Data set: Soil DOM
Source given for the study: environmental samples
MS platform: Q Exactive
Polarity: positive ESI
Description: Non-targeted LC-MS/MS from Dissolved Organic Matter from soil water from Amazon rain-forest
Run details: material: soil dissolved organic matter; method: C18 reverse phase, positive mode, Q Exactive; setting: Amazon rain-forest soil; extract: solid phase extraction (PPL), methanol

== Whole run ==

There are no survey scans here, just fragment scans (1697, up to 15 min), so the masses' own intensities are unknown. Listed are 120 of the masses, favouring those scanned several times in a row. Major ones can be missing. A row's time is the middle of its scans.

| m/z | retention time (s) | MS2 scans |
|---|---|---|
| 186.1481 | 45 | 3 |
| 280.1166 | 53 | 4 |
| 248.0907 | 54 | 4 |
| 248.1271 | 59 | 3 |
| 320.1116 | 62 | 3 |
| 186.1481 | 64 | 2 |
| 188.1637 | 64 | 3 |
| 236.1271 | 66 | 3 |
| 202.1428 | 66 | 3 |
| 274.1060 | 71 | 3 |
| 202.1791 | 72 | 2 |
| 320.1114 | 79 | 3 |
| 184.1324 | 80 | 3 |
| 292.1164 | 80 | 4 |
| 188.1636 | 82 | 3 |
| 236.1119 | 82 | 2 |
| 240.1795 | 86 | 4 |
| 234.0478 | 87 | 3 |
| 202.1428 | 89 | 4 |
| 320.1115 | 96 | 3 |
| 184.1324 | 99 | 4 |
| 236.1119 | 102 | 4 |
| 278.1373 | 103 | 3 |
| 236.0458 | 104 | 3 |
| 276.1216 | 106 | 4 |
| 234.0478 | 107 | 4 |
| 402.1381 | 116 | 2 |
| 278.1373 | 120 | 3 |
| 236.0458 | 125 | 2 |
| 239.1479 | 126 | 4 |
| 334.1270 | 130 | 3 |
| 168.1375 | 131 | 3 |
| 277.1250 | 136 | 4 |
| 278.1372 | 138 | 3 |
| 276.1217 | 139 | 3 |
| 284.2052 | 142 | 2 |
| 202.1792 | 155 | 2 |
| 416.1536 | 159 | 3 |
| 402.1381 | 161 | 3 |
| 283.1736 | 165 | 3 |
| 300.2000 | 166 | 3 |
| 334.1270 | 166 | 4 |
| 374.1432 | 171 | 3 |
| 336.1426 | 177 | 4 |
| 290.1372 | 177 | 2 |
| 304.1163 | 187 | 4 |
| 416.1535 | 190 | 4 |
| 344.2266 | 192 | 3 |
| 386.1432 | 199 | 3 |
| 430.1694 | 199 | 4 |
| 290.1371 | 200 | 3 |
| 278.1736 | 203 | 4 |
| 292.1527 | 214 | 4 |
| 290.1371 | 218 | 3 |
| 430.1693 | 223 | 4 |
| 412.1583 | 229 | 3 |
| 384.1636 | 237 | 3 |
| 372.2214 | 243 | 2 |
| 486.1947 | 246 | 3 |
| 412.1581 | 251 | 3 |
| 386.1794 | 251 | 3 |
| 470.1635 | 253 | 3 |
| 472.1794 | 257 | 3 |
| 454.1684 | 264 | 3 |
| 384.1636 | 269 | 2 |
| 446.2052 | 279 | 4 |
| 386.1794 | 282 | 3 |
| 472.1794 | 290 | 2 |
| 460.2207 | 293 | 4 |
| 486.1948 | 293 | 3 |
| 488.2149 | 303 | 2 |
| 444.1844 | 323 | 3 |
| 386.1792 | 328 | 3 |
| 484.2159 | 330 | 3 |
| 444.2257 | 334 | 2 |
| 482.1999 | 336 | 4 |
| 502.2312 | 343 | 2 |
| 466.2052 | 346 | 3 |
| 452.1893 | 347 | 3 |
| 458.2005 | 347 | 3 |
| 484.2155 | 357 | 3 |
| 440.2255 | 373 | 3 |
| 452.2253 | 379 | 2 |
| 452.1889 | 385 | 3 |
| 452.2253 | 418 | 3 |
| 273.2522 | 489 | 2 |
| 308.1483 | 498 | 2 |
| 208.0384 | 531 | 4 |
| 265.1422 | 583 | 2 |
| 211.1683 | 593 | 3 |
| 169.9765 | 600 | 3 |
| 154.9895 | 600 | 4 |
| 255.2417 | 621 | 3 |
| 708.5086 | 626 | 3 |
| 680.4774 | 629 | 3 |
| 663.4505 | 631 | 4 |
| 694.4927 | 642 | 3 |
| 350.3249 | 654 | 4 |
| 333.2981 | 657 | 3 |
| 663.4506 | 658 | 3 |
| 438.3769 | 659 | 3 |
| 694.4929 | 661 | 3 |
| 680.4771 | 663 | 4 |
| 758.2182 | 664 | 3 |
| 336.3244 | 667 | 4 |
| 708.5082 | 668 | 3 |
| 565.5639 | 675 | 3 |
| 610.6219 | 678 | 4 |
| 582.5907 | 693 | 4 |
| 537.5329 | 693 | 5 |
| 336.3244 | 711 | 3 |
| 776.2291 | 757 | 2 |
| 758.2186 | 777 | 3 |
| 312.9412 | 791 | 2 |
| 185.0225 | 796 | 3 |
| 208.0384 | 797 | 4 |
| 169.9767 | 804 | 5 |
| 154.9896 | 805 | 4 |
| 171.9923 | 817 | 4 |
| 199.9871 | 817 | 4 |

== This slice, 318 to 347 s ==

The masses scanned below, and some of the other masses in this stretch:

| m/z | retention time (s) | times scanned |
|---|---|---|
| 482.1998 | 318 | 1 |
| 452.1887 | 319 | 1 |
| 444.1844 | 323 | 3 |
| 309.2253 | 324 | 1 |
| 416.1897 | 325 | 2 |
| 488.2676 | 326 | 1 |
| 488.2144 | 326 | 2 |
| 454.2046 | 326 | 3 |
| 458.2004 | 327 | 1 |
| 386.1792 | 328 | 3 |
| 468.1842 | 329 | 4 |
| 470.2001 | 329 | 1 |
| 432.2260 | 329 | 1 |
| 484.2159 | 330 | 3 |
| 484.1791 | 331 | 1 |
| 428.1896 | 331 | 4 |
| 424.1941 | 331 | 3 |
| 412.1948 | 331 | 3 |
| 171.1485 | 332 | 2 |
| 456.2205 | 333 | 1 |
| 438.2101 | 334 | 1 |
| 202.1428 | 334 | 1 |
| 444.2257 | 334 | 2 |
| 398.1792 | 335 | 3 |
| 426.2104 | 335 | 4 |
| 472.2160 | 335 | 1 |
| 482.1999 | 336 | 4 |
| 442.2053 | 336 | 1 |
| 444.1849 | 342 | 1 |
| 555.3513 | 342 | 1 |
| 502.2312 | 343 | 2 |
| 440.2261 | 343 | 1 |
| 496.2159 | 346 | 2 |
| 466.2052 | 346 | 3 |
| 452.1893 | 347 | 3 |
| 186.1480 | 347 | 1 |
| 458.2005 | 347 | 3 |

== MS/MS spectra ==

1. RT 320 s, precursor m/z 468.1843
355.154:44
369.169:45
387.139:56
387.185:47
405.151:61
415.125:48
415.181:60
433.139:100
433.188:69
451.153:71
Ion formula C22H30NO10+; adduct and structure open.
Assigned peaks:
  415.181 = C19H29NO9+•

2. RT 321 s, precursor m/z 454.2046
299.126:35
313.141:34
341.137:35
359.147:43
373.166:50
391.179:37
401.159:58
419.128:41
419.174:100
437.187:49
Ion C22H32NO9+, likely [M+NH4]+ of C22H28O9; structure open.

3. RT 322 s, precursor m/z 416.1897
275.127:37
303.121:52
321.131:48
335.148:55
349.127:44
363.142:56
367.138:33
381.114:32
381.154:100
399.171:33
Ion C19H30NO9+, likely [M+NH4]+ of C19H26O9; structure open.
Assigned peaks:
  275.127 = C16H19O4+
  303.121 = C17H19O5+
  321.131 = C17H21O6+
  335.148 = C18H23O6+
  349.127 = C18H21O7+
  363.142 = C19H23O7+ (2 H2O + NH3 lost)
  367.138 = C18H23O8+
  381.154 = C19H25O8+ (H2O + NH3 lost)

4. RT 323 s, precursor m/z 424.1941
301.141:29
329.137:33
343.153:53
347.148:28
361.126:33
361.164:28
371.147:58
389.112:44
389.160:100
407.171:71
Ion C21H30NO8+, likely [M+NH4]+ of C21H26O8; structure open.
Assigned peaks:
  301.141 = C18H21O4+
  329.137 = C19H21O5+
  343.153 = C20H23O5+
  347.148 = C19H23O6+ (C2H7NO2 lost)
  361.126 = C19H21O7+
  371.147 = C21H23O6+ (2 H2O + NH3 lost)

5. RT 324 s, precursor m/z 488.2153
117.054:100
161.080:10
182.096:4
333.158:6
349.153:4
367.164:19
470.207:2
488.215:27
Ion C28H30N3O5+, likely [M+H]+ of C28H29N3O5; structure open.
Assigned peaks:
  117.054 = C5H9O3+
  161.080 = C7H13O4+
  333.158 = C21H21N2O2+
  367.164 = C21H23N2O4+
  488.215 = precursor

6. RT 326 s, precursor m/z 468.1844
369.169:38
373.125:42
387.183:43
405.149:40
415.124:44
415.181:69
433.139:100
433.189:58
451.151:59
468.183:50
Ion formula C22H30NO10+; adduct and structure open.
Assigned peaks:
  415.181 = C19H29NO9+•
  468.183 = precursor

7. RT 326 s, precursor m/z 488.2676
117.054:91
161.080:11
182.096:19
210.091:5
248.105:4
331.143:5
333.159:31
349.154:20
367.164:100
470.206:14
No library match. Formula: undetermined. Small ions: 161.080 C7H13O4+, 117.054 C5H9O3+.

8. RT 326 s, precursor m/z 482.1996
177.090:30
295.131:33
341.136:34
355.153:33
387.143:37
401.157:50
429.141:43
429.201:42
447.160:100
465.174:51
Ion C23H32NO10+, likely [M+NH4]+ of C23H28O10; structure open. A better scan would help confirm this.
Assigned peaks:
  177.090 = C11H13O2+
  341.136 = C20H21O5+
  355.153 = C21H23O5+
  387.143 = C21H23O7+
  401.157 = C22H25O7+
  465.174 = C23H29O10+ (NH3 lost)

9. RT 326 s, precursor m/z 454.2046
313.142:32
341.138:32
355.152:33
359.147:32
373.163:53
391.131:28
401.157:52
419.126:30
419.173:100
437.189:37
Ion C22H32NO9+, likely [M+NH4]+ of C22H28O9; structure open.
Assigned peaks:
  313.142 = C19H21O4+
  341.138 = C20H21O5+
  355.152 = C21H23O5+
  359.147 = C20H23O6+
  373.163 = C21H25O6+
  401.157 = C22H25O7+ (2 H2O + NH3 lost)

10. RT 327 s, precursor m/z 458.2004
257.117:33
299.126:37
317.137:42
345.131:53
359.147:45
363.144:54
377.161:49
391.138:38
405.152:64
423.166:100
Best ion formula, uncertain: C21H32NO10+.
Assigned peaks:
  299.126 = C18H19O4+
  317.137 = C18H21O5+
  345.131 = C19H21O6+
  359.147 = C20H23O6+
  391.138 = C20H23O8+
  405.152 = C21H25O8+ (2 H2O + NH3 lost)

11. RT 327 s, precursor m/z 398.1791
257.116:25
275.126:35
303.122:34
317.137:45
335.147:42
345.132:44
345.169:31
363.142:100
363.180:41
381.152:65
Ion C19H28NO8+, likely [M+NH4]+ of C19H24O8; structure open.
Assigned peaks:
  257.116 = C16H17O3+
  275.126 = C16H19O4+
  303.122 = C17H19O5+
  317.137 = C18H21O5+
  335.147 = C18H23O6+ (CH5NO2 lost)
  345.132 = C19H21O6+ (2 H2O + NH3 lost)
  363.142 = C19H23O7+ (H2O + NH3 lost)
  381.152 = C19H25O8+ (NH3 lost)

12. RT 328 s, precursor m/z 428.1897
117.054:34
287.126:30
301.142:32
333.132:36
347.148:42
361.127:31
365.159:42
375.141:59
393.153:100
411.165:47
Ion C20H30NO9+, likely [M+NH4]+ of C20H26O9; structure open.
Assigned peaks:
  117.054 = C5H9O3+
  287.126 = C17H19O4+
  301.142 = C18H21O4+
  333.132 = C18H21O6+
  347.148 = C19H23O6+
  361.127 = C19H21O7+
  375.141 = C20H23O7+ (2 H2O + NH3 lost)
  393.153 = C20H25O8+ (H2O + NH3 lost)

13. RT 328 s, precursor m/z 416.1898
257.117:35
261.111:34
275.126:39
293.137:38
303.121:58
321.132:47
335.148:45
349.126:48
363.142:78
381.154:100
Ion C19H30NO9+, likely [M+NH4]+ of C19H26O9; structure open.
Assigned peaks:
  257.117 = C16H17O3+
  275.126 = C16H19O4+
  293.137 = C16H21O5+
  303.121 = C17H19O5+
  321.132 = C17H21O6+
  335.148 = C18H23O6+
  349.126 = C18H21O7+
  363.142 = C19H23O7+ (2 H2O + NH3 lost)
  381.154 = C19H25O8+ (H2O + NH3 lost)

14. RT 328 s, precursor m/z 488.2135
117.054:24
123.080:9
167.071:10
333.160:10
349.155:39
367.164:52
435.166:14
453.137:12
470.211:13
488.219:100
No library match. Formula: undetermined. Small ions: 123.080 C8H11O+, 117.054 C5H9O3+.

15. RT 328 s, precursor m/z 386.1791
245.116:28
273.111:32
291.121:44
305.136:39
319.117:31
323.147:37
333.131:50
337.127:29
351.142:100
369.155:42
Ion C18H28NO8+, likely [M+NH4]+ of C18H24O8; structure open.
Assigned peaks:
  245.116 = C15H17O3+
  273.111 = C16H17O4+
  291.121 = C16H19O5+
  305.136 = C17H21O5+
  319.117 = C17H19O6+
  323.147 = C17H23O6+ (CH5NO2 lost)
  333.131 = C18H21O6+ (2 H2O + NH3 lost)
  337.127 = C17H21O7+
  351.142 = C18H23O7+ (H2O + NH3 lost)

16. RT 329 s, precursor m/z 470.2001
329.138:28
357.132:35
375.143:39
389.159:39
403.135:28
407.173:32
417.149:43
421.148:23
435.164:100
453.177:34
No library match. Formula: undetermined. Neutral losses: H2O + NH3 to 435.164.

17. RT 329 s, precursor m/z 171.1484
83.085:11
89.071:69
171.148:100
Ion C9H19N2O+, likely [M+H]+ of C9H18N2O; structure open.
Assigned peaks:
  83.085 = C6H11+ (C3H8N2O lost)
  89.071 = C3H9N2O+ (C6H10 lost)
  171.148 = precursor
Structure candidates for C9H18N2O [M+H]+, most likely first:
  2-amino-N-cyclohexylpropanamide, CC(N)C(=O)NC1CCCCC1: 0.08
  2-(methylamino)-N-(1-methylcyclopentyl)acetamide, CNCC(=O)NC1(C)CCCC1: 0.04
  1-Cyclohexyl-3-ethylurea, CCNC(=O)NC1CCCCC1: 0.04
  none of these: 0.84

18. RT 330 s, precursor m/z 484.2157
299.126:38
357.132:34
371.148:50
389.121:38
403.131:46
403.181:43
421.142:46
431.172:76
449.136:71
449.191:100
Best ion formula, uncertain: C23H34NO10+.

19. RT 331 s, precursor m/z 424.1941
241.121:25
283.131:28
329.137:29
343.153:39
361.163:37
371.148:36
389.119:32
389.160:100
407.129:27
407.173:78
Ion C21H30NO8+, likely [M+NH4]+ of C21H26O8; structure open.
Assigned peaks:
  241.121 = C16H17O2+
  283.131 = C18H19O3+
  329.137 = C19H21O5+
  343.153 = C20H23O5+
  361.163 = C20H25O6+ (CH5NO2 lost)
  371.148 = C21H23O6+ (2 H2O + NH3 lost)

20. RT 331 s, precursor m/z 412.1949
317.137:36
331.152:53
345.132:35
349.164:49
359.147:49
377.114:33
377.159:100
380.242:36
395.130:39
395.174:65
Ion C20H30NO8+, likely [M+NH4]+ of C20H26O8; structure open.
Assigned peaks:
  317.137 = C18H21O5+
  331.152 = C19H23O5+
  345.132 = C19H21O6+
  349.164 = C19H25O6+ (CH5NO2 lost)
  359.147 = C20H23O6+ (2 H2O + NH3 lost)

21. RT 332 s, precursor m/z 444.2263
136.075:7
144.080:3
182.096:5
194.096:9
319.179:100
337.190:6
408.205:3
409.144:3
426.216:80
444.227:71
Ion formula C27H30N3O3+; adduct and structure open.
Assigned peaks:
  136.075 = C8H10NO+
  182.096 = C13H12N+
  194.096 = C14H12N+
  319.179 = C21H23N2O+
  337.190 = C21H25N2O2+
  426.216 = C27H28N3O2+ (H2O lost)
  444.227 = precursor

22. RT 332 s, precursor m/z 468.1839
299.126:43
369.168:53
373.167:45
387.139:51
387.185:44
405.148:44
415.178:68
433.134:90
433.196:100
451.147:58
Best ion formula, uncertain: C22H30NO10+.

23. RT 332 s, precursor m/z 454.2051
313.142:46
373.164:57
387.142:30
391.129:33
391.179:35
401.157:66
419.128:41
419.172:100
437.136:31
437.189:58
Ion C22H32NO9+, likely [M+NH4]+ of C22H28O9; structure open. Likely class: Prenol lipids.
Assigned peaks:
  313.142 = C19H21O4+
  373.164 = C21H25O6+
  387.142 = C21H23O7+
  401.157 = C22H25O7+ (2 H2O + NH3 lost)

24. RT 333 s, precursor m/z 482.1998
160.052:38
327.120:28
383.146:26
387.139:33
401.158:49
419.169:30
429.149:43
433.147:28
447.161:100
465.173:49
Ion C23H32NO10+, likely [M+NH4]+ of C23H28O10; structure open. A better scan would help confirm this.
Assigned peaks:
  160.052 = C10H8O2+•
  383.146 = C22H23O6+
  401.158 = C22H25O7+
  419.169 = C22H27O8+ (CH5NO2 lost)
  433.147 = C22H25O9+
  465.173 = C23H29O10+ (NH3 lost)

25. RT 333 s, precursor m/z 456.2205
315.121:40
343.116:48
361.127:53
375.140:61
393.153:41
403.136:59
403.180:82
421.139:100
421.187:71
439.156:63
Ion C22H34NO9+, likely [M+NH4]+ of C22H30O9; structure open.

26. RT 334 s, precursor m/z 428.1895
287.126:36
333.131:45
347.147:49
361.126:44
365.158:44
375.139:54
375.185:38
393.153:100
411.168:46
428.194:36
Ion C20H30NO9+, likely [M+NH4]+ of C20H26O9; structure open.
Assigned peaks:
  287.126 = C17H19O4+
  333.131 = C18H21O6+
  347.147 = C19H23O6+
  361.126 = C19H21O7+
  365.158 = C19H25O7+ (CH5NO2 lost)
  393.153 = C20H25O8+ (H2O + NH3 lost)
  428.194 = precursor

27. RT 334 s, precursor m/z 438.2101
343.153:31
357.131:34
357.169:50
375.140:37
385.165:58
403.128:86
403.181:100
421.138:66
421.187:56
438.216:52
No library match. Formula: undetermined.

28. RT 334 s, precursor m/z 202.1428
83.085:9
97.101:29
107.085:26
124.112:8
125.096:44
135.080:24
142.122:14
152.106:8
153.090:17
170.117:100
Ion formula C10H20NO3+; adduct and structure open.
Assigned peaks:
  83.085 = C6H11+
  97.101 = C7H13+
  107.085 = C8H11+
  124.112 = C8H14N+ (C2H6O3 lost)
  125.096 = C8H13O+ (C2H7NO2 lost)
  135.080 = C9H11O+
  142.122 = C8H16NO+ (C2H4O2 lost)
  152.106 = C9H14NO+
  153.090 = C9H13O2+
  170.117 = C9H16NO2+ (CH4O lost)

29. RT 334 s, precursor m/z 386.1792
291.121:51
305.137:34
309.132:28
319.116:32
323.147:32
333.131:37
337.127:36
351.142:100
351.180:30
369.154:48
Ion C18H28NO8+, likely [M+NH4]+ of C18H24O8; structure open.
Assigned peaks:
  291.121 = C16H19O5+
  305.137 = C17H21O5+
  309.132 = C16H21O6+ (C2H7NO2 lost)
  319.116 = C17H19O6+
  323.147 = C17H23O6+ (CH5NO2 lost)
  333.131 = C18H21O6+ (2 H2O + NH3 lost)
  337.127 = C17H21O7+
  351.142 = C18H23O7+ (H2O + NH3 lost)
  369.154 = C18H25O8+ (NH3 lost)

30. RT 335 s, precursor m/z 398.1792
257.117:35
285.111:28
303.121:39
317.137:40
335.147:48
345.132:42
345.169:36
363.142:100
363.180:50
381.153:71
Ion C19H28NO8+, likely [M+NH4]+ of C19H24O8; structure open.
Assigned peaks:
  257.117 = C16H17O3+
  285.111 = C17H17O4+
  303.121 = C17H19O5+
  317.137 = C18H21O5+
  335.147 = C18H23O6+ (CH5NO2 lost)
  345.132 = C19H21O6+ (2 H2O + NH3 lost)
  363.142 = C19H23O7+ (H2O + NH3 lost)
  381.153 = C19H25O8+ (NH3 lost)

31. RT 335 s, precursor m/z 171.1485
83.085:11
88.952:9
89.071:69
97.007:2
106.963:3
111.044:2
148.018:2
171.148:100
Ion C9H19N2O+, likely [M+H]+ of C9H18N2O; structure open.
Assigned peaks:
  83.085 = C6H11+ (C3H8N2O lost)
  89.071 = C3H9N2O+ (C6H10 lost)
  171.148 = precursor
Structure candidates for C9H18N2O [M+H]+, most likely first:
  2-amino-N-cyclohexylpropanamide, CC(N)C(=O)NC1CCCCC1: 0.08
  2-(methylamino)-N-(1-methylcyclopentyl)acetamide, CNCC(=O)NC1(C)CCCC1: 0.04
  1-Cyclohexyl-3-ethylurea, CCNC(=O)NC1CCCCC1: 0.04
  none of these: 0.84

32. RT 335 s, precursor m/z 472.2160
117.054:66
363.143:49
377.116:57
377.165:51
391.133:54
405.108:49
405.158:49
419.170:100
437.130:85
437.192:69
Best ion formula, uncertain: C22H34NO10+.
Assigned peaks:
  117.054 = C5H9O3+
  363.143 = C19H23O7+

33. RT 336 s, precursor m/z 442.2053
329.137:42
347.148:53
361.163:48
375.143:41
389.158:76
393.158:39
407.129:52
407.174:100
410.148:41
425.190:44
Ion C21H32NO9+, likely [M+NH4]+ of C21H28O9; structure open. A better scan would help confirm this.
Assigned peaks:
  329.137 = C19H21O5+
  347.148 = C19H23O6+
  361.163 = C20H25O6+
  375.143 = C20H23O7+
  389.158 = C21H25O7+ (2 H2O + NH3 lost)

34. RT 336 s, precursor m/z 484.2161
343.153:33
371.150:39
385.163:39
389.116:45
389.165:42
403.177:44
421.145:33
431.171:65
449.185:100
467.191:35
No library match. Formula: undetermined.

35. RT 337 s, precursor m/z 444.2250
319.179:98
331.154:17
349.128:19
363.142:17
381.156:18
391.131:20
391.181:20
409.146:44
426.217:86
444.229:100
Ion formula C27H30N3O3+; adduct and structure open. A better scan would help confirm this.

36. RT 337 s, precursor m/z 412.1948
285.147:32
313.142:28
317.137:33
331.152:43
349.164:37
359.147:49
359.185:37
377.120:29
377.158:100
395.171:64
Ion C20H30NO8+, likely [M+NH4]+ of C20H26O8; structure open.
Assigned peaks:
  285.147 = C18H21O3+
  313.142 = C19H21O4+
  317.137 = C18H21O5+
  331.152 = C19H23O5+
  349.164 = C19H25O6+ (CH5NO2 lost)
  359.147 = C20H23O6+ (2 H2O + NH3 lost)
  377.158 = C20H25O7+ (H2O + NH3 lost)

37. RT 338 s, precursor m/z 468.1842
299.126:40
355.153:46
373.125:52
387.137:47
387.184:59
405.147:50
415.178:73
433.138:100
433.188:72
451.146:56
Best ion formula, uncertain: C22H30NO10+.
Assigned peaks:
  299.126 = C18H19O4+
  355.153 = C21H23O5+

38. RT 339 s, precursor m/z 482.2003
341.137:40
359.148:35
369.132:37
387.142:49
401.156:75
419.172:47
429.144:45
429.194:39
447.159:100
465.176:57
Ion C23H32NO10+, likely [M+NH4]+ of C23H28O10; structure open. A better scan would help confirm this.
Assigned peaks:
  341.137 = C20H21O5+
  359.148 = C20H23O6+
  369.132 = C21H21O6+
  387.142 = C21H23O7+

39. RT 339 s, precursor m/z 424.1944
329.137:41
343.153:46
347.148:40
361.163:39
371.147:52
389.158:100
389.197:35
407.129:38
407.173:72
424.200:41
Ion C21H30NO8+, likely [M+NH4]+ of C21H26O8; structure open.
Assigned peaks:
  329.137 = C19H21O5+
  343.153 = C20H23O5+
  347.148 = C19H23O6+ (C2H7NO2 lost)
  361.163 = C20H25O6+ (CH5NO2 lost)
  371.147 = C21H23O6+ (2 H2O + NH3 lost)
  389.158 = C21H25O7+ (H2O + NH3 lost)
  424.200 = precursor

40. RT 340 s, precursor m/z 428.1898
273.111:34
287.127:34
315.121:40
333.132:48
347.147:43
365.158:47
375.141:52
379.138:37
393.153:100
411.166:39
Ion C20H30NO9+, likely [M+NH4]+ of C20H26O9; structure open.
Assigned peaks:
  287.127 = C17H19O4+
  315.121 = C18H19O5+
  333.132 = C18H21O6+
  347.147 = C19H23O6+
  365.158 = C19H25O7+ (CH5NO2 lost)
  379.138 = C19H23O8+
  393.153 = C20H25O8+ (H2O + NH3 lost)

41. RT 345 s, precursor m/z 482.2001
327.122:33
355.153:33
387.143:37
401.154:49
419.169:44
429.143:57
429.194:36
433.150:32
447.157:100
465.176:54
Ion C23H32NO10+, likely [M+NH4]+ of C23H28O10; structure open. A better scan would help confirm this.
Assigned peaks:
  355.153 = C21H23O5+
  387.143 = C21H23O7+
  419.169 = C22H27O8+ (CH5NO2 lost)

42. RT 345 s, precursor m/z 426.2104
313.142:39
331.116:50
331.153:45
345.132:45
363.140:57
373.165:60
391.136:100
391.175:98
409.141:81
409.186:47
Ion C21H32NO8+, likely [M+NH4]+ of C21H28O8; structure open.

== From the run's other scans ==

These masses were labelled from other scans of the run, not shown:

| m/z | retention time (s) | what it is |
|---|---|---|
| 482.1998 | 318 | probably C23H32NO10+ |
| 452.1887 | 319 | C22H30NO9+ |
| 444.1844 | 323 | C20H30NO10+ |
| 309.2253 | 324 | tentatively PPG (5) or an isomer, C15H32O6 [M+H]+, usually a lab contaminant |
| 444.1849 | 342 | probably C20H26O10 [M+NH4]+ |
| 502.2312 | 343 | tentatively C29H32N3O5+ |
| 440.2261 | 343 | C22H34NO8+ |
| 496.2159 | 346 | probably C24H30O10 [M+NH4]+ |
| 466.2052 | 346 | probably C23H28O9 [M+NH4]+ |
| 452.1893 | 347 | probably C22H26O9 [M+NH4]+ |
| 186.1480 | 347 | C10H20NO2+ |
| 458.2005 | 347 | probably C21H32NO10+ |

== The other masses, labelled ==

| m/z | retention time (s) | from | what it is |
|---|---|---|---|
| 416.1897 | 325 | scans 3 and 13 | probably C19H26O9 [M+NH4]+ |
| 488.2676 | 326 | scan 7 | unknown |
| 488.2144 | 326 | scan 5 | probably C28H29N3O5 [M+H]+ |
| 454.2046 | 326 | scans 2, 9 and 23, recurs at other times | probably C22H28O9 [M+NH4]+ (perhaps background, or a peak's tail) |
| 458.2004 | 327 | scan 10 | tentatively C21H32NO10+ |
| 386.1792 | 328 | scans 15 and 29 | probably C18H24O8 [M+NH4]+ |
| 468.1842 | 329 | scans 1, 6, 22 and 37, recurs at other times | C22H30NO10+ (perhaps background, or a peak's tail) |
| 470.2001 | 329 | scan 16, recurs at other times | unknown (perhaps background, or a peak's tail) |
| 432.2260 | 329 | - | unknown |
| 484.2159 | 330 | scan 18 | tentatively C23H34NO10+ |
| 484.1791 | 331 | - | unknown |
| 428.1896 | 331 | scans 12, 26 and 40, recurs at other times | probably C20H26O9 [M+NH4]+ (perhaps background, or a peak's tail) |
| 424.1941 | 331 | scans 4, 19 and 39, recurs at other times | probably C21H26O8 [M+NH4]+ (perhaps background, or a peak's tail) |
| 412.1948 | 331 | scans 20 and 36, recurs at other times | probably C20H26O8 [M+NH4]+ (perhaps background, or a peak's tail) |
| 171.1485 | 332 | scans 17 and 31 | probably C9H18N2O [M+H]+ |
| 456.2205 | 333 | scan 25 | probably C22H30O9 [M+NH4]+ |
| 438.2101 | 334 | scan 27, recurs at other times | unknown (perhaps background, or a peak's tail) |
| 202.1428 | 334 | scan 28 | C10H20NO3+ |
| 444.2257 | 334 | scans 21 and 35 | C27H30N3O3+ |
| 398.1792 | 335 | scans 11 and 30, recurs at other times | probably C19H24O8 [M+NH4]+ (perhaps background, or a peak's tail) |
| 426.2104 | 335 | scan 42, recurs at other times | probably C21H28O8 [M+NH4]+ (perhaps background, or a peak's tail) |
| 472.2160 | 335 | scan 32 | tentatively C22H34NO10+ |
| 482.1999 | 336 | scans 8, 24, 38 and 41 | probably C23H28O10 [M+NH4]+ |
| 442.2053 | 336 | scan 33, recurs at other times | probably C21H28O9 [M+NH4]+ (perhaps background, or a peak's tail) |
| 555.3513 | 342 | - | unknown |